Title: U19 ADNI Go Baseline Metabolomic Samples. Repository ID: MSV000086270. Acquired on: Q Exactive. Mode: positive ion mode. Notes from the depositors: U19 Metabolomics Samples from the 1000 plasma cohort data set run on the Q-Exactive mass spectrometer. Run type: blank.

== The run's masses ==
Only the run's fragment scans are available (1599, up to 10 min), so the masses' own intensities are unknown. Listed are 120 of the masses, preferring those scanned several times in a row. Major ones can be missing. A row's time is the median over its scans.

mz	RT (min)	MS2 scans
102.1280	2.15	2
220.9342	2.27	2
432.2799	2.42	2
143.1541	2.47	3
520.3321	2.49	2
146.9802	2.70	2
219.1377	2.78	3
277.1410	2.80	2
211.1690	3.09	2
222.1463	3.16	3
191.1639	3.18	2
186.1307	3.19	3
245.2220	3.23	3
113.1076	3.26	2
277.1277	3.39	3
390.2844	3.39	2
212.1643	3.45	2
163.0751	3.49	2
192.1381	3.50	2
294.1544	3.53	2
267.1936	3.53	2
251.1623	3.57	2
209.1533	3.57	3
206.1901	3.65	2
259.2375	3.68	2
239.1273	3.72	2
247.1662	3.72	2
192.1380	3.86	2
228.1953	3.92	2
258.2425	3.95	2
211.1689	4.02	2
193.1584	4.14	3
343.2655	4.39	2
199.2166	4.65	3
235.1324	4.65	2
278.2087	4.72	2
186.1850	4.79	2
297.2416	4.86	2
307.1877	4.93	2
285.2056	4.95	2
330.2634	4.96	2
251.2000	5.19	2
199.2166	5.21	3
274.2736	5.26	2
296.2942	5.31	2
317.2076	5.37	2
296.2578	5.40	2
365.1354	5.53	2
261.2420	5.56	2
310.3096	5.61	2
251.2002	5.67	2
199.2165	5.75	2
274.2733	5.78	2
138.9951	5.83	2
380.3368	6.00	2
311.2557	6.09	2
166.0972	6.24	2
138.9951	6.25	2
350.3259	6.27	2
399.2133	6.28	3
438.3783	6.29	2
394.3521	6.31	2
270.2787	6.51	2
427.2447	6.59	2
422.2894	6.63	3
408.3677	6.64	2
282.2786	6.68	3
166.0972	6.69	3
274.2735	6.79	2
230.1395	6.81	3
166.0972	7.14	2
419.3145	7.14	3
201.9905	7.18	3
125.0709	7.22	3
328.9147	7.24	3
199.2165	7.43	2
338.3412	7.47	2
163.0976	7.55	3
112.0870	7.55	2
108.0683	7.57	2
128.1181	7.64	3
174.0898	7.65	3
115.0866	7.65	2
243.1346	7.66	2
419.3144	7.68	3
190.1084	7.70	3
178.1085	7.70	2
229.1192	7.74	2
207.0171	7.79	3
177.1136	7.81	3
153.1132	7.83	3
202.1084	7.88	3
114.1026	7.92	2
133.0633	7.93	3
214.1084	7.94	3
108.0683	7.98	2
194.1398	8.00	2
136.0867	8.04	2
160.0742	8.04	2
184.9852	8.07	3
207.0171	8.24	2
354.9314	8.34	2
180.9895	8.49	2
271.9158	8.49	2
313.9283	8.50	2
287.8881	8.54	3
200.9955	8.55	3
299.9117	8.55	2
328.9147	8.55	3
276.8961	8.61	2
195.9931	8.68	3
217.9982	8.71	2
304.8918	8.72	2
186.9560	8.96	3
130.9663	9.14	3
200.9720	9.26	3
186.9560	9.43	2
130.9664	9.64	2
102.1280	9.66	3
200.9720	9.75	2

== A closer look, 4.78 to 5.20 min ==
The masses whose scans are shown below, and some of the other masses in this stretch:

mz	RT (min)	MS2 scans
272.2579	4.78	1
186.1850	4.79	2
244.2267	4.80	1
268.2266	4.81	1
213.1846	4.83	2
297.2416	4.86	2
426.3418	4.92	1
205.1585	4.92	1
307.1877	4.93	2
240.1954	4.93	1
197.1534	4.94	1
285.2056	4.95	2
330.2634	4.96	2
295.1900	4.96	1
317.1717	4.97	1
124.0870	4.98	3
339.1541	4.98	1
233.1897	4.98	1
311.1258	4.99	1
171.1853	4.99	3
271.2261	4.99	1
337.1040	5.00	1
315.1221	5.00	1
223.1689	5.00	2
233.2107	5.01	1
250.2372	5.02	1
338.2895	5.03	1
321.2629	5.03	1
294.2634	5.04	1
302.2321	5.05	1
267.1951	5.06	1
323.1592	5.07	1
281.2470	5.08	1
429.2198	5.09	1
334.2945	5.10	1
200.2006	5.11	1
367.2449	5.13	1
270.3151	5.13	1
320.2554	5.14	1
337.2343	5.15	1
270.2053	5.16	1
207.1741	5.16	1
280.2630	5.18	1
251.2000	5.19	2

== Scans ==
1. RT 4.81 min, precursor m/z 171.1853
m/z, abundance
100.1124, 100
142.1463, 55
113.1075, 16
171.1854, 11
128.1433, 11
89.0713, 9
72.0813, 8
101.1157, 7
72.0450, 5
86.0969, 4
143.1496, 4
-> Likely formula C10H22N2 ([M+H]+, ion C10H23N2+). Estimated probability 0.89.
Structure candidates for C10H22N2 [M+H]+, most likely first:
  17% N,N,N',N'-tetraethylethene-1,2-diamine, CCN(C=CN(CC)CC)CC
  83% none of these
Annotated peaks:
  72.0813: C4H10N+ loss of C6H13N
  86.0969: C5H12N+ loss of C5H11N
  100.1124: C6H14N+ loss of C4H9N
  113.1075: C6H13N2+ loss of C4H10
  128.1433: C8H18N+ loss of C2H5N
  171.1854: precursor

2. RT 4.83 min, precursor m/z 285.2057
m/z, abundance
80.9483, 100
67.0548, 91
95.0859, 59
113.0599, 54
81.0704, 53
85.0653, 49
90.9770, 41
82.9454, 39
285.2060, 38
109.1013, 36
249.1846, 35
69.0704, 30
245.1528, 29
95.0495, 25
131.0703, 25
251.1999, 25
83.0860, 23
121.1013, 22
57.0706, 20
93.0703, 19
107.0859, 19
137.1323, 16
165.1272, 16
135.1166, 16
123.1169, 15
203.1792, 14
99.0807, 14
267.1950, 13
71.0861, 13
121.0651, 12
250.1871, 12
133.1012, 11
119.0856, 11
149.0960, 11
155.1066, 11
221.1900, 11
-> Ion formula C16H29O4+; adduct and structure open. Estimated probability 0.99.
Annotated peaks:
  57.0706: C4H9+
  67.0548: C5H7+
  69.0704: C5H9+
  71.0861: C5H11+
  81.0704: C6H9+
  83.0860: C6H11+
  85.0653: C5H9O+
  93.0703: C7H9+
  95.0495: C6H7O+
  95.0859: C7H11+
  99.0807: C6H11O+
  107.0859: C8H11+
  109.1013: C8H13+
  113.0599: C6H9O2+
  119.0856: C9H11+
  121.0651: C8H9O+
  121.1013: C9H13+
  123.1169: C9H15+
  131.0703: C6H11O3+
  133.1012: C10H13+
  135.1166: C10H15+
  137.1323: C10H17+
  149.0960: C10H13O+
  155.1066: C9H15O2+
  165.1272: C11H17O+
  203.1792: C15H23+
  221.1900: C15H25O+ loss of CH2O2 + H2O
  249.1846: C16H25O2+ loss of 2 H2O
  267.1950: C16H27O3+ loss of H2O
  285.2060: precursor

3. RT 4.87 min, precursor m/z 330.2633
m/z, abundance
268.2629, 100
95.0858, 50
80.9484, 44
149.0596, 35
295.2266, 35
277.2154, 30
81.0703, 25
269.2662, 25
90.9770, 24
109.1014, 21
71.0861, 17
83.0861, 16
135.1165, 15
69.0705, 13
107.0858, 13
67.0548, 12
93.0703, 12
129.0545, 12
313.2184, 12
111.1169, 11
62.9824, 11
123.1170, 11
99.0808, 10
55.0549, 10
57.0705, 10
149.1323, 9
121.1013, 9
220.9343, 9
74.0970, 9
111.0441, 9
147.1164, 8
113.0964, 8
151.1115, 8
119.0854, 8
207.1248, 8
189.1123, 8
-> Likely formula C18H32O4 ([M+NH4]+, ion C18H36NO4+). Estimated probability 1.00.
Annotated peaks:
  55.0549: C4H7+
  57.0705: C4H9+
  67.0548: C5H7+
  69.0705: C5H9+
  71.0861: C5H11+
  81.0703: C6H9+
  83.0861: C6H11+
  93.0703: C7H9+
  95.0858: C7H11+
  99.0808: C6H11O+
  107.0858: C8H11+
  109.1014: C8H13+
  111.0441: C6H7O2+
  111.1169: C8H15+
  113.0964: C7H13O+
  119.0854: C9H11+
  121.1013: C9H13+
  123.1170: C9H15+
  129.0545: C6H9O3+
  135.1165: C10H15+
  147.1164: C11H15+
  149.0596: C9H9O2+
  149.1323: C11H17+
  151.1115: C10H15O+
  189.1123: C9H17O4+
  295.2266: C18H31O3+ loss of H2O + NH3

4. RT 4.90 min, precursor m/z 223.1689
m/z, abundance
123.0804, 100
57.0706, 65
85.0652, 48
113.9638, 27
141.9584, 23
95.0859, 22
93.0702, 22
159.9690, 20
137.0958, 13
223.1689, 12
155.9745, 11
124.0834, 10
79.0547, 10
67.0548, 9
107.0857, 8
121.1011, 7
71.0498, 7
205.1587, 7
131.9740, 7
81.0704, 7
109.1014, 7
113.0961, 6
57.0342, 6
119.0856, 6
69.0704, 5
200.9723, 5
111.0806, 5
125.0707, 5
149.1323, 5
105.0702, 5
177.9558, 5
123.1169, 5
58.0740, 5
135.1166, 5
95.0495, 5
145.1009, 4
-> Ion formula C14H23O2+; adduct and structure open. Estimated probability 1.00.
Annotated peaks:
  57.0342: C3H5O+
  57.0706: C4H9+
  67.0548: C5H7+
  69.0704: C5H9+
  71.0498: C4H7O+
  79.0547: C6H7+
  81.0704: C6H9+
  85.0652: C5H9O+
  93.0702: C7H9+
  95.0495: C6H7O+
  95.0859: C7H11+
  105.0702: C8H9+
  107.0857: C8H11+
  109.1014: C8H13+
  111.0806: C7H11O+
  113.0961: C7H13O+
  119.0856: C9H11+
  121.1011: C9H13+
  123.0804: C8H11O+
  123.1169: C9H15+
  135.1166: C10H15+ loss of C4H8O2
  137.0958: C9H13O+ loss of C5H10O
  145.1009: C11H13+
  149.1323: C11H17+ loss of C3H6O2
  205.1587: C14H21O+ loss of H2O
  223.1689: precursor

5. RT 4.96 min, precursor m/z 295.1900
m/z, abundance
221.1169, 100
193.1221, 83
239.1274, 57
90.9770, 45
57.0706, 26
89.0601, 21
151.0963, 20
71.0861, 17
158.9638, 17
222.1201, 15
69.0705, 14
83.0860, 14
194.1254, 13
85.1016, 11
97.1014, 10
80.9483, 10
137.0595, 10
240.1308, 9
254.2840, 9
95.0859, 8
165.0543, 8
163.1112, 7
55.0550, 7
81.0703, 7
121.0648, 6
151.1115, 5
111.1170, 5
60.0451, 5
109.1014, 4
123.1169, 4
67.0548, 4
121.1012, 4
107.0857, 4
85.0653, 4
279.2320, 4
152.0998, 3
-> Likely formula C17H26O4 ([M+H]+, ion C17H27O4+). Estimated probability 0.94.
Annotated peaks:
  55.0550: C4H7+
  57.0706: C4H9+
  67.0548: C5H7+
  69.0705: C5H9+
  71.0861: C5H11+
  81.0703: C6H9+
  83.0860: C6H11+
  85.1016: C6H13+
  95.0859: C7H11+
  97.1014: C7H13+
  109.1014: C8H13+
  111.1170: C8H15+
  121.0648: C8H9O+
  123.1169: C9H15+
  137.0595: C8H9O2+
  151.0963: C6H15O4+
  151.1115: C10H15O+
  163.1112: C11H15O+
  165.0543: C9H9O3+
  193.1221: C12H17O2+
  221.1169: C13H17O3+ loss of C4H10O
  239.1274: C13H19O4+ loss of C4H8

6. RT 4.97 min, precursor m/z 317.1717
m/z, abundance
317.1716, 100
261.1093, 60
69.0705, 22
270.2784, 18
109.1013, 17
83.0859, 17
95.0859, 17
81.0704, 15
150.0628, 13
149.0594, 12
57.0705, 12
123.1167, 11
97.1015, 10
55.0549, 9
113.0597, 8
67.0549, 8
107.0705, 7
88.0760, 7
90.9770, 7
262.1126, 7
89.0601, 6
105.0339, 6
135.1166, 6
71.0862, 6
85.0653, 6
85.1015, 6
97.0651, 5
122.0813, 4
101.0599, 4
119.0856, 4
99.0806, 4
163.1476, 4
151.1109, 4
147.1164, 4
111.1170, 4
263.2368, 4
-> Elutes with scan 5, and together they fit one molecule, C17H26O4, as [M+H]+ there and [M+Na]+ here. So this ion is probably C17H26NaO4+.
Annotated peaks:
  55.0549: C4H7+
  57.0705: C4H9+
  67.0549: C5H7+
  69.0705: C5H9+
  71.0862: C5H11+
  81.0704: C6H9+
  83.0859: C6H11+
  85.0653: C5H9O+
  85.1015: C6H13+
  95.0859: C7H11+
  97.0651: C6H9O+
  97.1015: C7H13+
  99.0806: C6H11O+
  101.0599: C5H9O2+
  105.0339: C7H5O+
  107.0705: C4H11O3+
  109.1013: C8H13+
  111.1170: C8H15+
  113.0597: C6H9O2+
  119.0856: C9H11+
  123.1167: C9H15+
  135.1166: C10H15+
  147.1164: C11H15+
  149.0594: C9H9O2+
  163.1476: C12H19+
  261.1093: C13H18NaO4+ loss of C4H8
  317.1716: precursor

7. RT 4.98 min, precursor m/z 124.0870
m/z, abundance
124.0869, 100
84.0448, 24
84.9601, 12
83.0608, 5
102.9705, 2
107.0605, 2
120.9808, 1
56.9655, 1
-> Best ion formula, uncertain: C6H10N3+.

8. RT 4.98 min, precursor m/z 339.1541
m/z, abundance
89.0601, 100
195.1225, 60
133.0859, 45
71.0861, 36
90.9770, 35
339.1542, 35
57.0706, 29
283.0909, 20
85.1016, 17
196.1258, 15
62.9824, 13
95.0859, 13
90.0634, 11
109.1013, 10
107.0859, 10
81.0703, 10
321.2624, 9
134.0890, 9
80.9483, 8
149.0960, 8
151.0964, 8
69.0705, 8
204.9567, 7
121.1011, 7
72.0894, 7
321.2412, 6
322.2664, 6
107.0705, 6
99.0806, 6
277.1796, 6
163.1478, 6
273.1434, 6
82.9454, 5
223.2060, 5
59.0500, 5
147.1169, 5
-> Comes out with scan 5, and the two masses fit one molecule, C17H26O4, as [M+H]+ there and [M+2Na-H]+ here. From this scan alone: Best ion formula, uncertain: C16H23N2O6+. The call may need more than this one scan. Estimated probability 0.56.
Annotated peaks:
  57.0706: C4H9+
  59.0500: C3H7O+
  69.0705: C5H9+
  71.0861: C5H11+
  81.0703: C6H9+
  85.1016: C6H13+
  89.0601: C4H9O2+
  95.0859: C7H11+
  99.0806: C6H11O+
  107.0705: C4H11O3+
  107.0859: C8H11+
  109.1013: C8H13+
  121.1011: C9H13+
  133.0859: C6H13O3+
  147.1169: C11H15+
  149.0960: C10H13O+
  151.0964: C6H15O4+
  163.1478: C12H19+
  195.1225: C8H19O5+
  339.1542: precursor

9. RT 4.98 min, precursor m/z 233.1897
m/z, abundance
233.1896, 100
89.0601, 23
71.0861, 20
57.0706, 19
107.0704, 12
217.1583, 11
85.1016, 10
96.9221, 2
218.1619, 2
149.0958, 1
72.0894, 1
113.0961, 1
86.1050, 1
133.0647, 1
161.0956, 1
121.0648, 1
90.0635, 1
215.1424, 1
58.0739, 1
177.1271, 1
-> Best ion formula, uncertain: C16H25O+. Estimated probability 0.83.
Structure candidates for C16H24O [M+H]+, most likely first:
  10% 1-(3,5-ditert-butylphenyl)ethanone, CC(=O)c1cc(C(C)(C)C)cc(C(C)(C)C)c1
  90% none of these
Annotated peaks:
  57.0706: C4H9+
  71.0861: C5H11+
  85.1016: C6H13+
  113.0961: C7H13O+
  149.0958: C10H13O+ loss of C6H12
  217.1583: C15H21O+ loss of CH4
  233.1896: precursor

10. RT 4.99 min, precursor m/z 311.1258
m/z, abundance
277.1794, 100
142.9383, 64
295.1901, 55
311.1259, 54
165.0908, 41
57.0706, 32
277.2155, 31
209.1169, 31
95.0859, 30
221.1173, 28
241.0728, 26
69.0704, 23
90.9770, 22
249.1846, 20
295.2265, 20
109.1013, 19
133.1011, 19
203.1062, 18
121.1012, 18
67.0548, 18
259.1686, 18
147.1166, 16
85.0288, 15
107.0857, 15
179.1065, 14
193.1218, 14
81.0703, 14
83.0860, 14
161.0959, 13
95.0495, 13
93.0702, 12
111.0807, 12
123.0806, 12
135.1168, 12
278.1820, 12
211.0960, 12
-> Small ions: 161.0959 C11H13O+, 147.1166 C11H15+, 135.1168 C10H15+, 133.1011 C10H13+, 123.0806 C8H11O+, 121.1012 C9H13+, 111.0807 C7H11O+, 109.1013 C8H13+, 107.0857 C8H11+, 95.0859 C7H11+, 95.0495 C6H7O+, 93.0702 C7H9+, 85.0288 C4H5O2+, 83.0860 C6H11+, 81.0703 C6H9+, 69.0704 C5H9+, 67.0548 C5H7+. Formula: undetermined. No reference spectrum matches.

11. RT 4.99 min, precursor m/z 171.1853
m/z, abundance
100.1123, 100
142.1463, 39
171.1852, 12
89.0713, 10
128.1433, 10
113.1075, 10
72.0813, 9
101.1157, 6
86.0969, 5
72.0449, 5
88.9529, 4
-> Likely formula C10H22N2 ([M+H]+, ion C10H23N2+). Estimated probability 0.89.
Structure candidates for C10H22N2 [M+H]+, most likely first:
  17% N,N,N',N'-tetraethylethene-1,2-diamine, CCN(C=CN(CC)CC)CC
  83% none of these
Annotated peaks:
  72.0813: C4H10N+ loss of C6H13N
  86.0969: C5H12N+ loss of C5H11N
  100.1123: C6H14N+ loss of C4H9N
  113.1075: C6H13N2+ loss of C4H10
  128.1433: C8H18N+ loss of C2H5N
  171.1852: precursor

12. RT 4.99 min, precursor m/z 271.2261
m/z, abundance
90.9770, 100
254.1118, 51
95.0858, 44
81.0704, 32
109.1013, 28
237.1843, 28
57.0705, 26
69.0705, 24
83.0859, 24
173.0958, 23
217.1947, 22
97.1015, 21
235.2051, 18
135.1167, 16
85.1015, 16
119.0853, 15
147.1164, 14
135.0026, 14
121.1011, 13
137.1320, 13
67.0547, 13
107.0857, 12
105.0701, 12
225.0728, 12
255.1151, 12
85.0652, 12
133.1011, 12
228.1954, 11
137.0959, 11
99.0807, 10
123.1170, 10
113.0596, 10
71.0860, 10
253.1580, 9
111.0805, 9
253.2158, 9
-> Likely formula C16H30O3 ([M+H]+, ion C16H31O3+). Estimated probability 0.73.
Annotated peaks:
  57.0705: C4H9+
  67.0547: C5H7+
  69.0705: C5H9+
  71.0860: C5H11+
  81.0704: C6H9+
  83.0859: C6H11+
  85.0652: C5H9O+
  85.1015: C6H13+
  95.0858: C7H11+
  97.1015: C7H13+
  99.0807: C6H11O+
  105.0701: C8H9+
  107.0857: C8H11+
  109.1013: C8H13+
  111.0805: C7H11O+
  113.0596: C6H9O2+
  119.0853: C9H11+
  121.1011: C9H13+
  123.1170: C9H15+
  133.1011: C10H13+
  135.1167: C10H15+
  137.0959: C9H13O+
  137.1320: C10H17+
  147.1164: C11H15+
  217.1947: C16H25+ loss of 3 H2O
  235.2051: C16H27O+ loss of 2 H2O
  253.2158: C16H29O2+ loss of H2O

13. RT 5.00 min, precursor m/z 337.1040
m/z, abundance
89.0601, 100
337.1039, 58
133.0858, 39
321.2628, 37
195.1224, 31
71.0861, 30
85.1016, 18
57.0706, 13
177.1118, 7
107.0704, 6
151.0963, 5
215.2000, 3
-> [M+Na]+ of C18H18O5, probably Diethylene glycol dibenzoate, O=C(OCCOCCOC(=O)c1ccccc1)c1ccccc1. Estimated probability 0.78. Class: Benzene and substituted derivatives. Another ion of the same compound would help confirm this.
Annotated peaks:
  57.0706: C4H9+
  71.0861: C5H11+
  85.1016: C6H13+
  107.0704: C4H11O3+
  337.1039: precursor

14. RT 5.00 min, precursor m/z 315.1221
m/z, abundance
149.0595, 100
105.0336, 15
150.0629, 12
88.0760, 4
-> Comes out with scan 13, and the two masses fit one molecule, C18H18O5, as [M+Na]+ there and [M+H]+ here. [M+H]+ of C18H18O5, probably Diethylene glycol dibenzoate, O=C(OCCOCCOC(=O)c1ccccc1)c1ccccc1. Estimated probability 0.84.
Structure candidates for C18H18O5 [M+H]+, most likely first:
  84% Diethylene glycol dibenzoate, O=C(OCCOCCOC(=O)c1ccccc1)c1ccccc1
  16% none of these
Annotated peaks:
  105.0336: C7H5O+ benzoyl
  149.0595: C9H9O2+

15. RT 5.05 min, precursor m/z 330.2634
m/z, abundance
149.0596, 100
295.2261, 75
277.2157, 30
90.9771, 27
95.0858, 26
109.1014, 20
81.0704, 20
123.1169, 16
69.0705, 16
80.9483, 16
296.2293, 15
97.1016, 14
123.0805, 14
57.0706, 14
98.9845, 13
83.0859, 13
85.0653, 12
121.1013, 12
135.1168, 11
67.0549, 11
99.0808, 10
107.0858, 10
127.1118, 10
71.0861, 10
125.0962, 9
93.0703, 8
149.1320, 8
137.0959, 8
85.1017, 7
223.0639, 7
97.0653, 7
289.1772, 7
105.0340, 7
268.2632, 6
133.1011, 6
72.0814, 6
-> Likely formula C18H32O4 ([M+NH4]+, ion C18H36NO4+). Estimated probability 0.95.
Annotated peaks:
  57.0706: C4H9+
  67.0549: C5H7+
  69.0705: C5H9+
  71.0861: C5H11+
  81.0704: C6H9+
  83.0859: C6H11+
  85.0653: C5H9O+
  85.1017: C6H13+
  93.0703: C7H9+
  95.0858: C7H11+
  97.0653: C6H9O+
  97.1016: C7H13+
  99.0808: C6H11O+
  105.0340: C7H5O+
  107.0858: C8H11+
  109.1014: C8H13+
  121.1013: C9H13+
  123.0805: C8H11O+
  123.1169: C9H15+
  125.0962: C8H13O+
  127.1118: C8H15O+
  133.1011: C10H13+
  135.1168: C10H15+
  137.0959: C9H13O+
  149.0596: C9H9O2+
  149.1320: C11H17+
  268.2632: C17H34NO+ loss of CH2O3

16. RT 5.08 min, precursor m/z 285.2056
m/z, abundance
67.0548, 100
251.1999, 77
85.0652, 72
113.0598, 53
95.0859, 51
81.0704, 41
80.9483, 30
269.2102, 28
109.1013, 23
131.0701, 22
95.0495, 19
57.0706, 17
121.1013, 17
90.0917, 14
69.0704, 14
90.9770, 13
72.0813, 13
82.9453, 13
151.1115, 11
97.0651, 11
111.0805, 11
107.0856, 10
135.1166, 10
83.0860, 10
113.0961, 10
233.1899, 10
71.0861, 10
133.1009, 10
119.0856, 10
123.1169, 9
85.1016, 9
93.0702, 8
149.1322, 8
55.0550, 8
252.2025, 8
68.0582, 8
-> Likely formula C16H28O4 ([M+H]+, ion C16H29O4+). Estimated probability 0.83.
Annotated peaks:
  55.0550: C4H7+
  57.0706: C4H9+
  67.0548: C5H7+
  69.0704: C5H9+
  71.0861: C5H11+
  81.0704: C6H9+
  83.0860: C6H11+
  85.0652: C5H9O+
  85.1016: C6H13+
  93.0702: C7H9+
  95.0495: C6H7O+
  95.0859: C7H11+
  97.0651: C6H9O+
  107.0856: C8H11+
  109.1013: C8H13+
  111.0805: C7H11O+
  113.0598: C6H9O2+
  113.0961: C7H13O+
  119.0856: C9H11+
  121.1013: C9H13+
  123.1169: C9H15+
  131.0701: C6H11O3+
  133.1009: C10H13+
  135.1166: C10H15+
  149.1322: C11H17+
  151.1115: C10H15O+

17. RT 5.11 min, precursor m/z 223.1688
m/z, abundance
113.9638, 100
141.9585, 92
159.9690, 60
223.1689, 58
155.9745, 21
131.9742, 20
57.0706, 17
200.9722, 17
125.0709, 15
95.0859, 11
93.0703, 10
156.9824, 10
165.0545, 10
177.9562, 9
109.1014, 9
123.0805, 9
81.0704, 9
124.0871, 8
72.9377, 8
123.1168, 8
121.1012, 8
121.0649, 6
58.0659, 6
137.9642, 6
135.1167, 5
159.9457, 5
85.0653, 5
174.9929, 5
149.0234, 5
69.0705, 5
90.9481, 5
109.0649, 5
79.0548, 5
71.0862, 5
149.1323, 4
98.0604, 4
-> Likely formula C14H22O2 ([M+H]+, ion C14H23O2+). Some main peaks are unassigned, so the spectrum may be mixed.

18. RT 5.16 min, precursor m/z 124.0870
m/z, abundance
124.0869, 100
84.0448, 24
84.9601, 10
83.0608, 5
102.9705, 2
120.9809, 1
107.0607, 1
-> Best ion formula, uncertain: C6H10N3+.

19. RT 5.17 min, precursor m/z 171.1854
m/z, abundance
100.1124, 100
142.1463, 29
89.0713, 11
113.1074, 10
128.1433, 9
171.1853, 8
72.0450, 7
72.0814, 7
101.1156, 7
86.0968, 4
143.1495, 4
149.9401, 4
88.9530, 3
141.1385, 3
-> Likely formula C10H22N2 ([M+H]+, ion C10H23N2+). Estimated probability 0.89.
Structure candidates for C10H22N2 [M+H]+, most likely first:
  17% N,N,N',N'-tetraethylethene-1,2-diamine, CCN(C=CN(CC)CC)CC
  83% none of these
Annotated peaks:
  72.0814: C4H10N+ loss of C6H13N
  100.1124: C6H14N+ loss of C4H9N
  113.1074: C6H13N2+ loss of C4H10
  128.1433: C8H18N+ loss of C2H5N
  171.1853: precursor

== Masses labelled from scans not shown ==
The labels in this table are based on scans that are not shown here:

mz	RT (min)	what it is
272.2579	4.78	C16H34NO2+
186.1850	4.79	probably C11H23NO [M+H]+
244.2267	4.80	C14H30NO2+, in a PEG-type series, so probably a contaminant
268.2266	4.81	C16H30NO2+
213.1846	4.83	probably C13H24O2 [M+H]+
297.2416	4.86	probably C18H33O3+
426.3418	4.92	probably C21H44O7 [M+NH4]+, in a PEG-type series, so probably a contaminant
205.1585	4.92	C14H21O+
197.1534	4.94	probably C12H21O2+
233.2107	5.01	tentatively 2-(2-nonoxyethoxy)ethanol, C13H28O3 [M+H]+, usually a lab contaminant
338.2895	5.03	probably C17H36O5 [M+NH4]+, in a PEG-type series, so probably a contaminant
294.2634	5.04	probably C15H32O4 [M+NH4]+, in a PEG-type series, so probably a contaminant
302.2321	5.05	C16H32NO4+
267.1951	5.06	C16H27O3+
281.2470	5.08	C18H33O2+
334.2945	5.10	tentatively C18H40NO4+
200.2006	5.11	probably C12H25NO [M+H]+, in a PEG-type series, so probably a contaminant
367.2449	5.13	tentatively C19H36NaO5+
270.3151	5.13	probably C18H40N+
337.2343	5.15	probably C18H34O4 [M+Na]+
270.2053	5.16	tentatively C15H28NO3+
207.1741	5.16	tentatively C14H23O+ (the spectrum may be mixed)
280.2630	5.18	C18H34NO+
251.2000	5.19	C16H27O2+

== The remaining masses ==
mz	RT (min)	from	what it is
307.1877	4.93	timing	probably [M+Na]+ of the molecule that gives 285.2056 (C16H28O4)
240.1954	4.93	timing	probably [M+NH4]+ of the molecule that gives 223.1689 (C14H22O2)
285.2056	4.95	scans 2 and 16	probably C16H28O4 [M+H]+
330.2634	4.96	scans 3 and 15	probably C18H32O4 [M+NH4]+
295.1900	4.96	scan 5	probably C17H26O4 [M+H]+
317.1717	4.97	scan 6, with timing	probably [M+Na]+ of the molecule that gives 295.1900 (C17H26O4)
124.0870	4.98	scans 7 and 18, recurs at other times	tentatively C6H10N3+ (perhaps background, or a peak's tail)
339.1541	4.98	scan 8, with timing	tentatively C16H23N2O6+, though it may just be [M+2Na-H]+ of the molecule that gives 295.1900 (C17H26O4)
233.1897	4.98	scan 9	tentatively C16H25O+
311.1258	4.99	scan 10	no label
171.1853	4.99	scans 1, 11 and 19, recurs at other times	probably C10H22N2 [M+H]+ (perhaps background, or a peak's tail)
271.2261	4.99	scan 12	probably C16H30O3 [M+H]+
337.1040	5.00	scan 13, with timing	probably [M+Na]+ of the molecule that gives 315.1221 (likely Diethylene glycol dibenzoate), usually a lab contaminant
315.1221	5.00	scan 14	likely Diethylene glycol dibenzoate, C18H18O5 [M+H]+, usually a lab contaminant
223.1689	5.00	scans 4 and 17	probably C14H22O2 [M+H]+ (the spectrum may be mixed)
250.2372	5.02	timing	probably [M+NH4]+ of the molecule that gives 233.2107 (tentatively 2-(2-nonoxyethoxy)ethanol), usually a lab contaminant
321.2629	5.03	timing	probably [M+H]+ of the molecule that gives 338.2895 (C17H36O5), in a PEG-type series, so probably a contaminant
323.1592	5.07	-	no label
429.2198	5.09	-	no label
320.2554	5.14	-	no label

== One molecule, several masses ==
- At 4.95 min, 2 masses probably come from one molecule, C16H28O4: 285.2056 [M+H]+ and 307.1877 [M+Na]+.
- At 4.96 min, 2 masses probably come from one molecule, C17H26O4: 295.1900 [M+H]+ and 317.1717 [M+Na]+.
- At 5.00 min, 2 masses probably come from one molecule, likely Diethylene glycol dibenzoate (C18H18O5), usually a lab contaminant: 315.1221 [M+H]+ and 337.1040 [M+Na]+.
- At 5.00 min, 2 masses probably come from one molecule, C14H22O2: 223.1689 [M+H]+ and 240.1954 [M+NH4]+.
- At 5.01 min, 2 masses probably come from one molecule, tentatively 2-(2-nonoxyethoxy)ethanol (C13H28O3), usually a lab contaminant: 233.2107 [M+H]+ and 250.2372 [M+NH4]+.
- At 5.03 min, 2 masses probably come from one molecule, C17H36O5, in a PEG-type series, so probably a contaminant: 338.2895 [M+NH4]+ and 321.2629 [M+H]+.